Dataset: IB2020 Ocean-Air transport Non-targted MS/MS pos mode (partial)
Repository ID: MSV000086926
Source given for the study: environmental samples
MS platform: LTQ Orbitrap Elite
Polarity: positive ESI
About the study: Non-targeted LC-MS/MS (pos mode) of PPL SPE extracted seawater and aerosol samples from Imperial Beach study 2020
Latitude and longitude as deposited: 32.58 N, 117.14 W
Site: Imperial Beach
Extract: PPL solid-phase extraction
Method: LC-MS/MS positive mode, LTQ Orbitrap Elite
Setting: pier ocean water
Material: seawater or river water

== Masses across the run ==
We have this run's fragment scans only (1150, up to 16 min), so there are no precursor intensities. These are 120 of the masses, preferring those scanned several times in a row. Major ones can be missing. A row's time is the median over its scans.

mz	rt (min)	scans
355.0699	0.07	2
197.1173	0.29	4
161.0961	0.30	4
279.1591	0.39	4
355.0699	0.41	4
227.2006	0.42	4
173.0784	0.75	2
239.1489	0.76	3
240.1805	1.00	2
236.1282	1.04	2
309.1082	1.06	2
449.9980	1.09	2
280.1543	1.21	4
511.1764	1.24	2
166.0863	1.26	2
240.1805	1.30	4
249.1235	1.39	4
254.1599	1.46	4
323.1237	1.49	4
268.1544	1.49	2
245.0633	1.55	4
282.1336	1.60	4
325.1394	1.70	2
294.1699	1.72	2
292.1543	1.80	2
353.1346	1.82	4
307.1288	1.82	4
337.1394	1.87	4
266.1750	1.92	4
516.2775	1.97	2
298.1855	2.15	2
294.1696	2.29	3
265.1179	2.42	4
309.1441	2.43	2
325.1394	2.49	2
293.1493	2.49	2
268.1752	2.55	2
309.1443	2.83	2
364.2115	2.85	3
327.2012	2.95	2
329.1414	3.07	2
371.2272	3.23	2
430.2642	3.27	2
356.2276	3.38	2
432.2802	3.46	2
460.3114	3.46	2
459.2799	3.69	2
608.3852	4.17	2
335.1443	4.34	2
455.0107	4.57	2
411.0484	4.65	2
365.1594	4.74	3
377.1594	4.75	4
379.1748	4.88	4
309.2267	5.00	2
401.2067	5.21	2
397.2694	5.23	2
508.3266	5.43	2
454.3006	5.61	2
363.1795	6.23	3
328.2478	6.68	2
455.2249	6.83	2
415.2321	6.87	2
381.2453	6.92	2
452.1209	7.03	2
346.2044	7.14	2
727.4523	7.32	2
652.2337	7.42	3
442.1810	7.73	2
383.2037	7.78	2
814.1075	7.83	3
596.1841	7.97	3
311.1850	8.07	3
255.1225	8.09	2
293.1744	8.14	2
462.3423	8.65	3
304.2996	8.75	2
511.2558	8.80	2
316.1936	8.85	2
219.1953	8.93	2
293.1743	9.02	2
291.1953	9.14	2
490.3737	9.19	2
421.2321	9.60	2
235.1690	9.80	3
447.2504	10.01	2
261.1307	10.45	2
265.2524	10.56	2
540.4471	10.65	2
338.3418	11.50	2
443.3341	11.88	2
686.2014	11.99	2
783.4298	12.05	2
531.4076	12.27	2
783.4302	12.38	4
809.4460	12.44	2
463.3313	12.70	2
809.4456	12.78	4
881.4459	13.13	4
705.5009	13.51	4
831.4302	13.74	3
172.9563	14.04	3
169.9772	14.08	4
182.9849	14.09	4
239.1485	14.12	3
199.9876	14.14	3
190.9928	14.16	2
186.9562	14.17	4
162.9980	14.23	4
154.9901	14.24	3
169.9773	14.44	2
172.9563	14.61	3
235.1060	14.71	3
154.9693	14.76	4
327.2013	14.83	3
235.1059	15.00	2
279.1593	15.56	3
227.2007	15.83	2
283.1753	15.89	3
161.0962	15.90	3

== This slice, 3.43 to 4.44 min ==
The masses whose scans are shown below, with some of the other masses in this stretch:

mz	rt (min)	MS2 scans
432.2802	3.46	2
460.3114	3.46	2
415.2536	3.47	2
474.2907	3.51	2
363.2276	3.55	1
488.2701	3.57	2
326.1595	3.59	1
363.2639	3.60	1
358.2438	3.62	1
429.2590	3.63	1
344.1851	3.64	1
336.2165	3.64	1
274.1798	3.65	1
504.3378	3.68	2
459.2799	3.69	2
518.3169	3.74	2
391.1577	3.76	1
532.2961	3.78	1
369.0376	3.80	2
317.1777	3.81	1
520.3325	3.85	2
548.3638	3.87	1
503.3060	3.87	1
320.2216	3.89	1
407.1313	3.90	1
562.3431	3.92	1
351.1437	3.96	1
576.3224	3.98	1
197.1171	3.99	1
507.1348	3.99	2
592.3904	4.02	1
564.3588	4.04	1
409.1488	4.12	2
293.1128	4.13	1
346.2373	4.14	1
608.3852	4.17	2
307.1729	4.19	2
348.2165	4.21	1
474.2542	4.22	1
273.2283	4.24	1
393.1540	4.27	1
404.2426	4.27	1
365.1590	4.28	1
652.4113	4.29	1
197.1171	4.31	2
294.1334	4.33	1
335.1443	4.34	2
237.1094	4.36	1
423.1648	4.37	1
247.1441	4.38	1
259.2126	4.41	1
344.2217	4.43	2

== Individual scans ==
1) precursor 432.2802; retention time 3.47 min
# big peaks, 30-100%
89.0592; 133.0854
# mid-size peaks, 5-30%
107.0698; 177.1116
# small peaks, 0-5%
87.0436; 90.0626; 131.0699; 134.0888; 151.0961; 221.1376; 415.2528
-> [M+NH4]+ of C18H38O10, probably Nonaethylene glycol, OCCOCCOCCOCCOCCOCCOCCOCCOCCO. Class: Organooxygen compounds.
Fragment ions: 87.0436 C4H7O2+; 89.0592 C4H9O2+; 107.0698 C4H11O3+; 133.0854 C6H13O3+; 177.1116 C8H17O4+; 415.2528 C18H39O10+ loss of NH3
Candidates for C18H38O10 [M+NH4]+, with the chance of each: 0.88 Nonaethylene glycol, OCCOCCOCCOCCOCCOCCOCCOCCOCCO; 0.12 not listed

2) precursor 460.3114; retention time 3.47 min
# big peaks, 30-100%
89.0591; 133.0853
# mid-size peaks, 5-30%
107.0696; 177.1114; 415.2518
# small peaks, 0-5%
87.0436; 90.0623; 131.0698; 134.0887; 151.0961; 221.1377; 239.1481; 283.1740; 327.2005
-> [M+NH4]+ of C20H42O10; best candidate, uncertain: PEG-10EO, CCOCCOCCOCCOCCOCCOCCOCCOCCOCCO. Class: Organooxygen compounds.
Fragment ions: 87.0436 C4H7O2+; 89.0591 C4H9O2+; 107.0696 C4H11O3+; 133.0853 C6H13O3+; 177.1114 C8H17O4+; 415.2518 C18H39O10+ loss of C2H7N
Candidates for C20H42O10 [M+NH4]+, with the chance of each: 0.55 PEG-10EO, CCOCCOCCOCCOCCOCCOCCOCCOCCOCCO; 0.45 not listed

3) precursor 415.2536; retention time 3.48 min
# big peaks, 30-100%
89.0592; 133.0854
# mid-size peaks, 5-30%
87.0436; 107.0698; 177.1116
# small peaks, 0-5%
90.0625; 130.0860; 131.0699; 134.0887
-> Comes out with scan 1, and the two masses fit one molecule, C18H38O10, as [M+NH4]+ there and [M+H]+ here. C18H38O10, [M+H]+: Nonaethylene glycol or an isomer (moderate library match). OCCOCCOCCOCCOCCOCCOCCOCCOCCO. Belongs to Organic oxygen compounds / Organooxygen compounds.
Fragment ions: 87.0436 C4H7O2+; 89.0592 C4H9O2+; 107.0698 C4H11O3+; 131.0699 C6H11O3+; 133.0854 C6H13O3+; 177.1116 C8H17O4+

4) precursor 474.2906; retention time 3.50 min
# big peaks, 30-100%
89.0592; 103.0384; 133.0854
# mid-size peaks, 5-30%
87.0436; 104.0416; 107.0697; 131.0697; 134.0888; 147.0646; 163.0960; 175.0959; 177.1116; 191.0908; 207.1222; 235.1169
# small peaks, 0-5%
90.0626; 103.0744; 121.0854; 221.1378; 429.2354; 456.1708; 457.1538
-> C20H44NO11+; most likely C20H40O11 as [M+NH4]+. No structure assigned.
Fragment ions: 87.0436 C4H7O2+; 89.0592 C4H9O2+; 103.0384 C4H7O3+; 107.0697 C4H11O3+; 121.0854 C5H13O3+; 131.0697 C6H11O3+; 133.0854 C6H13O3+; 147.0646 C6H11O4+; 163.0960 C7H15O4+; 175.0959 C8H15O4+; 177.1116 C8H17O4+; 191.0908 C8H15O5+; 207.1222 C9H19O5+; 235.1169 C10H19O6+
Candidates for C20H40O11 [M+NH4]+, with the chance of each: 0.19 CCOC(=O)COCCOCCOCCOCCOCCOCCOCCOCCO (in silico); 0.81 not listed

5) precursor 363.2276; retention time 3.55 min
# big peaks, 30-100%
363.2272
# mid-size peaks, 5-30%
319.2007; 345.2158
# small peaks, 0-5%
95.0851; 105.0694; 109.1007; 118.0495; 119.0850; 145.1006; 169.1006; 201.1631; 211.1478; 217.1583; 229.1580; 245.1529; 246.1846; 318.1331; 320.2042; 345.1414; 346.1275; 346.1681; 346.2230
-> Ion formula probably C20H31N2O4+.
Fragment ions: 95.0851 C7H11+; 105.0694 C8H9+; 109.1007 C8H13+; 118.0495 C4H8NO3+; 119.0850 C9H11+; 145.1006 C11H13+; 201.1631 C15H21+; 211.1478 C16H19+; 217.1583 C15H21O+; 229.1580 C16H21O+; 245.1529 C16H21O2+; 246.1846 C16H24NO+; 319.2007 C18H27N2O3+ loss of C2H4O; 345.2158 C20H29N2O3+ loss of H2O; 363.2272 precursor

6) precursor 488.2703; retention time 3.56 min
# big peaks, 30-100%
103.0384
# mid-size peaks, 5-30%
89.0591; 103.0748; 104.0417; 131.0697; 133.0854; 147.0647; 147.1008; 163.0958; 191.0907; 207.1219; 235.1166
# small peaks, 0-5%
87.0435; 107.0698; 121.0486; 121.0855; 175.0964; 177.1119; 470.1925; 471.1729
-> C20H42NO12+; most likely C20H38O12 as [M+NH4]+. No structure assigned. Class: Carboxylic acids and derivatives.
Fragment ions: 87.0435 C4H7O2+; 89.0591 C4H9O2+; 103.0384 C4H7O3+; 103.0748 C5H11O2+; 131.0697 C6H11O3+; 133.0854 C6H13O3+; 147.0647 C6H11O4+; 147.1008 C7H15O3+; 163.0958 C7H15O4+; 191.0907 C8H15O5+; 207.1219 C9H19O5+; 235.1166 C10H19O6+
Candidates for C20H38O12 [M+NH4]+, with the chance of each: 0.15 CCOC(=O)COCCOCCOCCOCCOCCOCCOCCOCC(=O)O (in silico); 0.13 COC(=O)CCOCCOCCOCCOCCOCCOCCOCCOCC(=O)O; 0.04 COC(=O)COCCOCCOCCOCCOCCOCCOCCOCC(=O)OC; 0.03 CC(=O)OCCOCCOCCOCCOCCOCCOCCOCCOCC(=O)O; 0.65 not listed

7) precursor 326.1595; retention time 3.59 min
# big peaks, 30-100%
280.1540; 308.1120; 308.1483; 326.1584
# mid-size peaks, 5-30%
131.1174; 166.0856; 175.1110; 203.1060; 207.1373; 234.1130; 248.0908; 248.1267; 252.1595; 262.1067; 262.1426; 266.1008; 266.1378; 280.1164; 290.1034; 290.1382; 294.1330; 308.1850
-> C16H24NO6+; most likely C16H23NO6 as [M+H]+. No structure assigned.
Fragment ions: 166.0856 C9H12NO2+; 175.1110 C12H15O+; 203.1060 C13H15O2+; 207.1373 C13H19O2+; 248.0908 C13H14NO4+; 248.1267 C14H18NO3+ loss of C2H6O3; 262.1067 C14H16NO4+; 262.1426 C15H20NO3+ loss of CH2O2 + H2O; 266.1008 C13H16NO5+ loss of C3H8O; 266.1378 C14H20NO4+ loss of C2H4O2; 280.1164 C14H18NO5+ loss of C2H6O; 280.1540 C15H22NO4+ loss of CH2O2; 290.1382 C16H20NO4+ loss of 2 H2O; 294.1330 C15H20NO5+ loss of CH4O; 308.1483 C16H22NO5+ loss of H2O; 326.1584 precursor

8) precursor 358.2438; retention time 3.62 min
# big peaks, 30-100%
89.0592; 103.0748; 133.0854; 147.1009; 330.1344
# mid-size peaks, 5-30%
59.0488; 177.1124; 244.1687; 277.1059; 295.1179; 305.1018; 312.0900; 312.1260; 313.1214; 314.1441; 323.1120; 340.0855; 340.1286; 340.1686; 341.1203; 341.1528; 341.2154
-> Losses from the precursor: NH3 to 341.2154. Fragments with one fitting formula: 147.1009 C7H15O3+, 133.0854 C6H13O3+, 103.0748 C5H11O2+, 89.0592 C4H9O2+, 59.0488 C3H7O+. Possible markers: 133.0854 (polyethylene glycol unit), 89.0592 (polyethylene glycol unit).

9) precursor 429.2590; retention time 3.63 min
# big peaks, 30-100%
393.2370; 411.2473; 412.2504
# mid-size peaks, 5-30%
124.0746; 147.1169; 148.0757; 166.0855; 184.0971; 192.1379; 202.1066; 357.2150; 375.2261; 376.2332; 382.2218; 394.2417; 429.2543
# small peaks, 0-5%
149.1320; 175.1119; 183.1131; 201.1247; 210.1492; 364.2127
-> C21H37N2O7+; most likely C21H36N2O7 as [M+H]+. No structure assigned.
Fragment ions: 124.0746 C7H10NO+; 147.1169 C11H15+; 148.0757 C9H10NO+; 149.1320 C11H17+; 166.0855 C9H12NO2+; 192.1379 C12H18NO+; 202.1066 C9H16NO4+; 357.2150 C21H29N2O3+; 375.2261 C21H31N2O4+ loss of 3 H2O; 382.2218 C20H32NO6+ loss of CH5NO; 393.2370 C21H33N2O5+ loss of 2 H2O; 411.2473 C21H35N2O6+ loss of H2O; 429.2543 precursor

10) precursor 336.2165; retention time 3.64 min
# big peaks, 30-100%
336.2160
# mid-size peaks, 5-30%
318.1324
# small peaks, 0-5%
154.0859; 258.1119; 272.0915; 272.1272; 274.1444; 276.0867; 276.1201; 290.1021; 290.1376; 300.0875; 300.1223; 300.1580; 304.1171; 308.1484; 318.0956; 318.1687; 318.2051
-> Reads as calcium adduct ion (CaC13H34N3O4+).

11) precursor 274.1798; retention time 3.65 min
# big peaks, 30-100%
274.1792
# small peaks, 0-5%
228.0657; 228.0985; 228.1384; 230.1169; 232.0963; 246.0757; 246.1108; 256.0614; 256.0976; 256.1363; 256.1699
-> Ion formula probably C17H24NO2+.

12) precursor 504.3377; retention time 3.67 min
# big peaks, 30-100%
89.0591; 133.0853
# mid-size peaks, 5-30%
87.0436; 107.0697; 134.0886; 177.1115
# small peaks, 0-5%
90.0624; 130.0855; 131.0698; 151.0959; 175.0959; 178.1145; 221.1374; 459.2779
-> [M+NH4]+ of C22H46O11; best candidate, uncertain: CCOCCOCCOCCOCCOCCOCCOCCOCCOCCOCCO. Class: Organooxygen compounds.
Fragment ions: 87.0436 C4H7O2+; 89.0591 C4H9O2+; 107.0697 C4H11O3+; 133.0853 C6H13O3+; 177.1115 C8H17O4+
Candidates for C22H46O11 [M+NH4]+, with the chance of each: 0.64 CCOCCOCCOCCOCCOCCOCCOCCOCCOCCOCCO; 0.03 OCCOCCOCCOCCOCCCCOCCOCCOCCOCCOCCO; 0.33 not listed

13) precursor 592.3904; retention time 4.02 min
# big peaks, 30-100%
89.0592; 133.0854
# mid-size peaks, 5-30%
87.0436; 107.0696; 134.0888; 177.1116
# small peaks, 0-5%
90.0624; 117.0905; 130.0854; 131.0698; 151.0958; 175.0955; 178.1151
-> C26H58NO13+; most likely C26H54O13 as [M+NH4]+. No structure assigned. Class: Organooxygen compounds.
Fragment ions: 87.0436 C4H7O2+; 89.0592 C4H9O2+; 107.0696 C4H11O3+; 131.0698 C6H11O3+; 133.0854 C6H13O3+; 177.1116 C8H17O4+
Candidates for C26H54O13 [M+NH4]+, with the chance of each: 0.43 CCOCCOCCOCCOCCOCCOCCOCCOCCOCCOCCOCCOCCO; 0.05 OCCOCCOCCOCCOCCOCCCCOCCOCCOCCOCCOCCOCCO; 0.52 not listed

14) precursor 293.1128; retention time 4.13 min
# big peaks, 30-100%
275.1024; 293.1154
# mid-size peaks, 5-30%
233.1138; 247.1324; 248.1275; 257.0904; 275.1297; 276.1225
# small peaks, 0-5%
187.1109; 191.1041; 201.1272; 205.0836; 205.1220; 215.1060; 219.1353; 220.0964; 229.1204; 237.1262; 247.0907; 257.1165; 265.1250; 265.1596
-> Formula candidates: C14H17N2O5+, score 0.92. The first would be C14H16N2O5 as [M+H]+. If C14H17N2O5+: assigned ions: 275.1024 C14H15N2O4+, 257.0904 C14H13N2O3+, 205.1220 C13H17O2+. Losses from the precursor: H2O to 275.1024.

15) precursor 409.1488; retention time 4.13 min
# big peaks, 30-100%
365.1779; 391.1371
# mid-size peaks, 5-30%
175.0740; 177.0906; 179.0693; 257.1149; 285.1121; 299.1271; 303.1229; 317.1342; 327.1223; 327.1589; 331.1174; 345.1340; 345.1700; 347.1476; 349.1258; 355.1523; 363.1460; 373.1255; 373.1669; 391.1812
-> Losses from the precursor: H2O to 391.1371, 2 H2O to 373.1255, C2H4O2 to 349.1258.

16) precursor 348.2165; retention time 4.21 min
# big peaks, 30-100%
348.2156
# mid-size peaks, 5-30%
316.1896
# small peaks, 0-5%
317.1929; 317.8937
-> Ion formula probably C20H30NO4+.
Fragment ions: 316.1896 C19H26NO3+ loss of CH4O; 348.2156 precursor

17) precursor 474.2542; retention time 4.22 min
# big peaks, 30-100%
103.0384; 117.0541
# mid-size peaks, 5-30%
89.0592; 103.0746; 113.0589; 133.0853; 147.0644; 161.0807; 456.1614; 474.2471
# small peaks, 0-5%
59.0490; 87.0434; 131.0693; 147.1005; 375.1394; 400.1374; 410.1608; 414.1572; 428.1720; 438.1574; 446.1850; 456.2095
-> [M+NH4]+ of C19H36O12, probably COC(=O)COCCOCCOCCOCCOCCOCCOCCOCC(=O)O. Class: Carboxylic acids and derivatives.
Fragment ions: 87.0434 C4H7O2+; 89.0592 C4H9O2+; 103.0384 C4H7O3+; 103.0746 C5H11O2+; 113.0589 C6H9O2+; 117.0541 C5H9O3+; 131.0693 C6H11O3+; 133.0853 C6H13O3+; 147.0644 C6H11O4+; 161.0807 C7H13O4+; 474.2471 precursor
Candidates for C19H36O12 [M+NH4]+, with the chance of each: 0.70 COC(=O)COCCOCCOCCOCCOCCOCCOCCOCC(=O)O; 0.30 not listed

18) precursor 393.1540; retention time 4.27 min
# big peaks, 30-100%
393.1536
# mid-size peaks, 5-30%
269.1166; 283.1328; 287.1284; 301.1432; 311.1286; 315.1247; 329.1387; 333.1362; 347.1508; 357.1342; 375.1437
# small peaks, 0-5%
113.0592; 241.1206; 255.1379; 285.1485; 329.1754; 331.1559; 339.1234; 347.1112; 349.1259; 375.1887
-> C20H25O8+; most likely C20H24O8 as [M+H]+. No structure assigned.

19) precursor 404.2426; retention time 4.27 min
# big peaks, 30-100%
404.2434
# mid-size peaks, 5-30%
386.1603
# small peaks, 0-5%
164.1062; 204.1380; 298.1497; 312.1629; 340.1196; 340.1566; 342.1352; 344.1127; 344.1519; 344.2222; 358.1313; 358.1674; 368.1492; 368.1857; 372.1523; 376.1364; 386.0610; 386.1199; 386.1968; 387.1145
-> Reads as calcium adduct ion (CaC17H38N3O5+).

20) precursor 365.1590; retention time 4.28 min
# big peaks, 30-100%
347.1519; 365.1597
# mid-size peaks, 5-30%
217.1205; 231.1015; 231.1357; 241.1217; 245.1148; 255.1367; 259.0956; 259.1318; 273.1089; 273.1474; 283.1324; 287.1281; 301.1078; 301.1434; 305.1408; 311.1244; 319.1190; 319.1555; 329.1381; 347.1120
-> Composition C19H25O7+; not identified further. A better scan would help confirm this.

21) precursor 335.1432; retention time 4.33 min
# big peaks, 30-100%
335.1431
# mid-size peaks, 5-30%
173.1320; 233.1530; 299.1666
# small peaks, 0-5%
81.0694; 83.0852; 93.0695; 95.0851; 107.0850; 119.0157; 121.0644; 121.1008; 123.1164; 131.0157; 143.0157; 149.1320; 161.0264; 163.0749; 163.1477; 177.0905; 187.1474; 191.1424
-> Losses from the precursor: HCl to 299.1666. Fragments with one fitting formula: 173.1320 C13H17+, 163.1477 C12H19+, 149.1320 C11H17+, 123.1164 C9H15+, 121.1008 C9H13+, 121.0644 C8H9O+, 107.0850 C8H11+, 95.0851 C7H11+, 93.0695 C7H9+, 83.0852 C6H11+, 81.0694 C6H9+.

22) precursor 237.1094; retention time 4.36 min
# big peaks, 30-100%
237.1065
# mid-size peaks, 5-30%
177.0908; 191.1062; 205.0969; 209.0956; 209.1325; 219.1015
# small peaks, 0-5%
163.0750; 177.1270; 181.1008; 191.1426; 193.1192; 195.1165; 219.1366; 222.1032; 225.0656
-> Ion formula probably C11H18NaO4+.

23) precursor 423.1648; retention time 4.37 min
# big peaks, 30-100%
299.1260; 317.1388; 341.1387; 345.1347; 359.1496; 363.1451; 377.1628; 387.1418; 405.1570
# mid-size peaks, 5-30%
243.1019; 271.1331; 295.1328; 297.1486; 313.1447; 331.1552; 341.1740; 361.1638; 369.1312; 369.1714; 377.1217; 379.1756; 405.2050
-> Losses from the precursor: 2 H2O to 387.1418, C2H6O to 377.1217, 3 H2O to 369.1312.

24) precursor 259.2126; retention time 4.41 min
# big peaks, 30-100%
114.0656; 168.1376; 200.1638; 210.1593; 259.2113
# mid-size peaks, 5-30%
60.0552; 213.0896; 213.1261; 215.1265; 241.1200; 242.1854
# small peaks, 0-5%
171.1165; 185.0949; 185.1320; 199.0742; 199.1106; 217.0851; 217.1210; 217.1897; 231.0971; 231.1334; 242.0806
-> C12H27N4O2+; most likely C12H26N4O2 as [M+H]+. No structure assigned. Class: Carboxylic acids and derivatives.
Fragment ions: 114.0656 C4H8N3O+; 168.1376 C10H18NO+ loss of C2H9N3O; 200.1638 C11H22NO2+ loss of CH5N3; 210.1593 C11H20N3O+; 242.1854 C12H24N3O2+ loss of NH3; 259.2113 precursor

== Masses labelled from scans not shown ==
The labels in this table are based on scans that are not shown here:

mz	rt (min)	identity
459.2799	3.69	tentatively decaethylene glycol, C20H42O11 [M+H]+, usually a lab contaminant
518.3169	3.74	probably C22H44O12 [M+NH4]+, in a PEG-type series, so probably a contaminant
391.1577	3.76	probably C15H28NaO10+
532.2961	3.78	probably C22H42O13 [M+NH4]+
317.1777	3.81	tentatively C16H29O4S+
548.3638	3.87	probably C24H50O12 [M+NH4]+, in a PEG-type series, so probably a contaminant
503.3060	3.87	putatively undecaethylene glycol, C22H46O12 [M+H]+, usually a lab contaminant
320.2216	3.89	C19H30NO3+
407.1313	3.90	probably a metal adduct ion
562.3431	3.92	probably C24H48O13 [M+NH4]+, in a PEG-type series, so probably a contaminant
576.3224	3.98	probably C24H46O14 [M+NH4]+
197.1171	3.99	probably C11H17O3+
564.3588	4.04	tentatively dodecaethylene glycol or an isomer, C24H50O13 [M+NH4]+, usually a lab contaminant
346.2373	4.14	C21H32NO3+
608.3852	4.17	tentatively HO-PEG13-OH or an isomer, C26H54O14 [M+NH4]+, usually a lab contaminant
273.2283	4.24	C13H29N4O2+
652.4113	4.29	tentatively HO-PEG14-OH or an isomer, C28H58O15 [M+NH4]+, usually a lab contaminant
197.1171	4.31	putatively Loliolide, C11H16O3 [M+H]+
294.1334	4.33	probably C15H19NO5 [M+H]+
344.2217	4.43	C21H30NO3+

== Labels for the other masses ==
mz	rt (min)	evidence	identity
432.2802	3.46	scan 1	likely Nonaethylene glycol, C18H38O10 [M+NH4]+, usually a lab contaminant
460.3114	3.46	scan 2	tentatively PEG-10EO, C20H42O10 [M+NH4]+, usually a lab contaminant
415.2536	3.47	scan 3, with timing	probably [M+H]+ of the molecule that gives 432.2802 (likely Nonaethylene glycol), usually a lab contaminant
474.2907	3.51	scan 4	probably C20H40O11 [M+NH4]+, in a PEG-type series, so probably a contaminant
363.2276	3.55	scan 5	tentatively C20H31N2O4+
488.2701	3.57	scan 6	probably C20H38O12 [M+NH4]+
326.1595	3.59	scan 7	probably C16H23NO6 [M+H]+
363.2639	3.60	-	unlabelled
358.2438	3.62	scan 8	unlabelled
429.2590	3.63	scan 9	probably C21H36N2O7 [M+H]+
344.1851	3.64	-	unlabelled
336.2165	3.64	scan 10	probably a calcium adduct ion
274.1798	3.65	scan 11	tentatively C17H24NO2+
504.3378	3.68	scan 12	tentatively CCOCCOCCOCCOCCOCCOCCOCCOCCOCCOCCO, C22H46O11 [M+NH4]+, usually a lab contaminant
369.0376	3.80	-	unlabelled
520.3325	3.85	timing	probably [M+NH4]+ of the molecule that gives 503.3060 (putatively undecaethylene glycol), usually a lab contaminant
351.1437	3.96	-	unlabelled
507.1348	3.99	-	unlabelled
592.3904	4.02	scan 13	probably C26H54O13 [M+NH4]+, in a PEG-type series, so probably a contaminant
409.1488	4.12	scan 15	unlabelled
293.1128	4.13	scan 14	unlabelled
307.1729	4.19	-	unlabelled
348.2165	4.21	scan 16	tentatively C20H30NO4+
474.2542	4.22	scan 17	likely COC(=O)COCCOCCOCCOCCOCCOCCOCCOCC(=O)O, C19H36O12 [M+NH4]+, usually a lab contaminant
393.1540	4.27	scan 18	probably C20H24O8 [M+H]+
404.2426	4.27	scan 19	probably a calcium adduct ion
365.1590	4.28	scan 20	probably C19H25O7+
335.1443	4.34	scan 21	unlabelled
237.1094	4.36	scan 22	tentatively C11H18NaO4+
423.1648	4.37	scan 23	unlabelled
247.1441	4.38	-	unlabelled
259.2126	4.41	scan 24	probably C12H26N4O2 [M+H]+

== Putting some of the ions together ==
- At 3.46 min, 2 masses probably come from one molecule, likely Nonaethylene glycol (C18H38O10), usually a lab contaminant: 432.2802 [M+NH4]+ and 415.2536 [M+H]+.
- At 3.87 min, 2 masses probably come from one molecule, putatively undecaethylene glycol (C22H46O12), usually a lab contaminant: 503.3060 [M+H]+ and 520.3325 [M+NH4]+.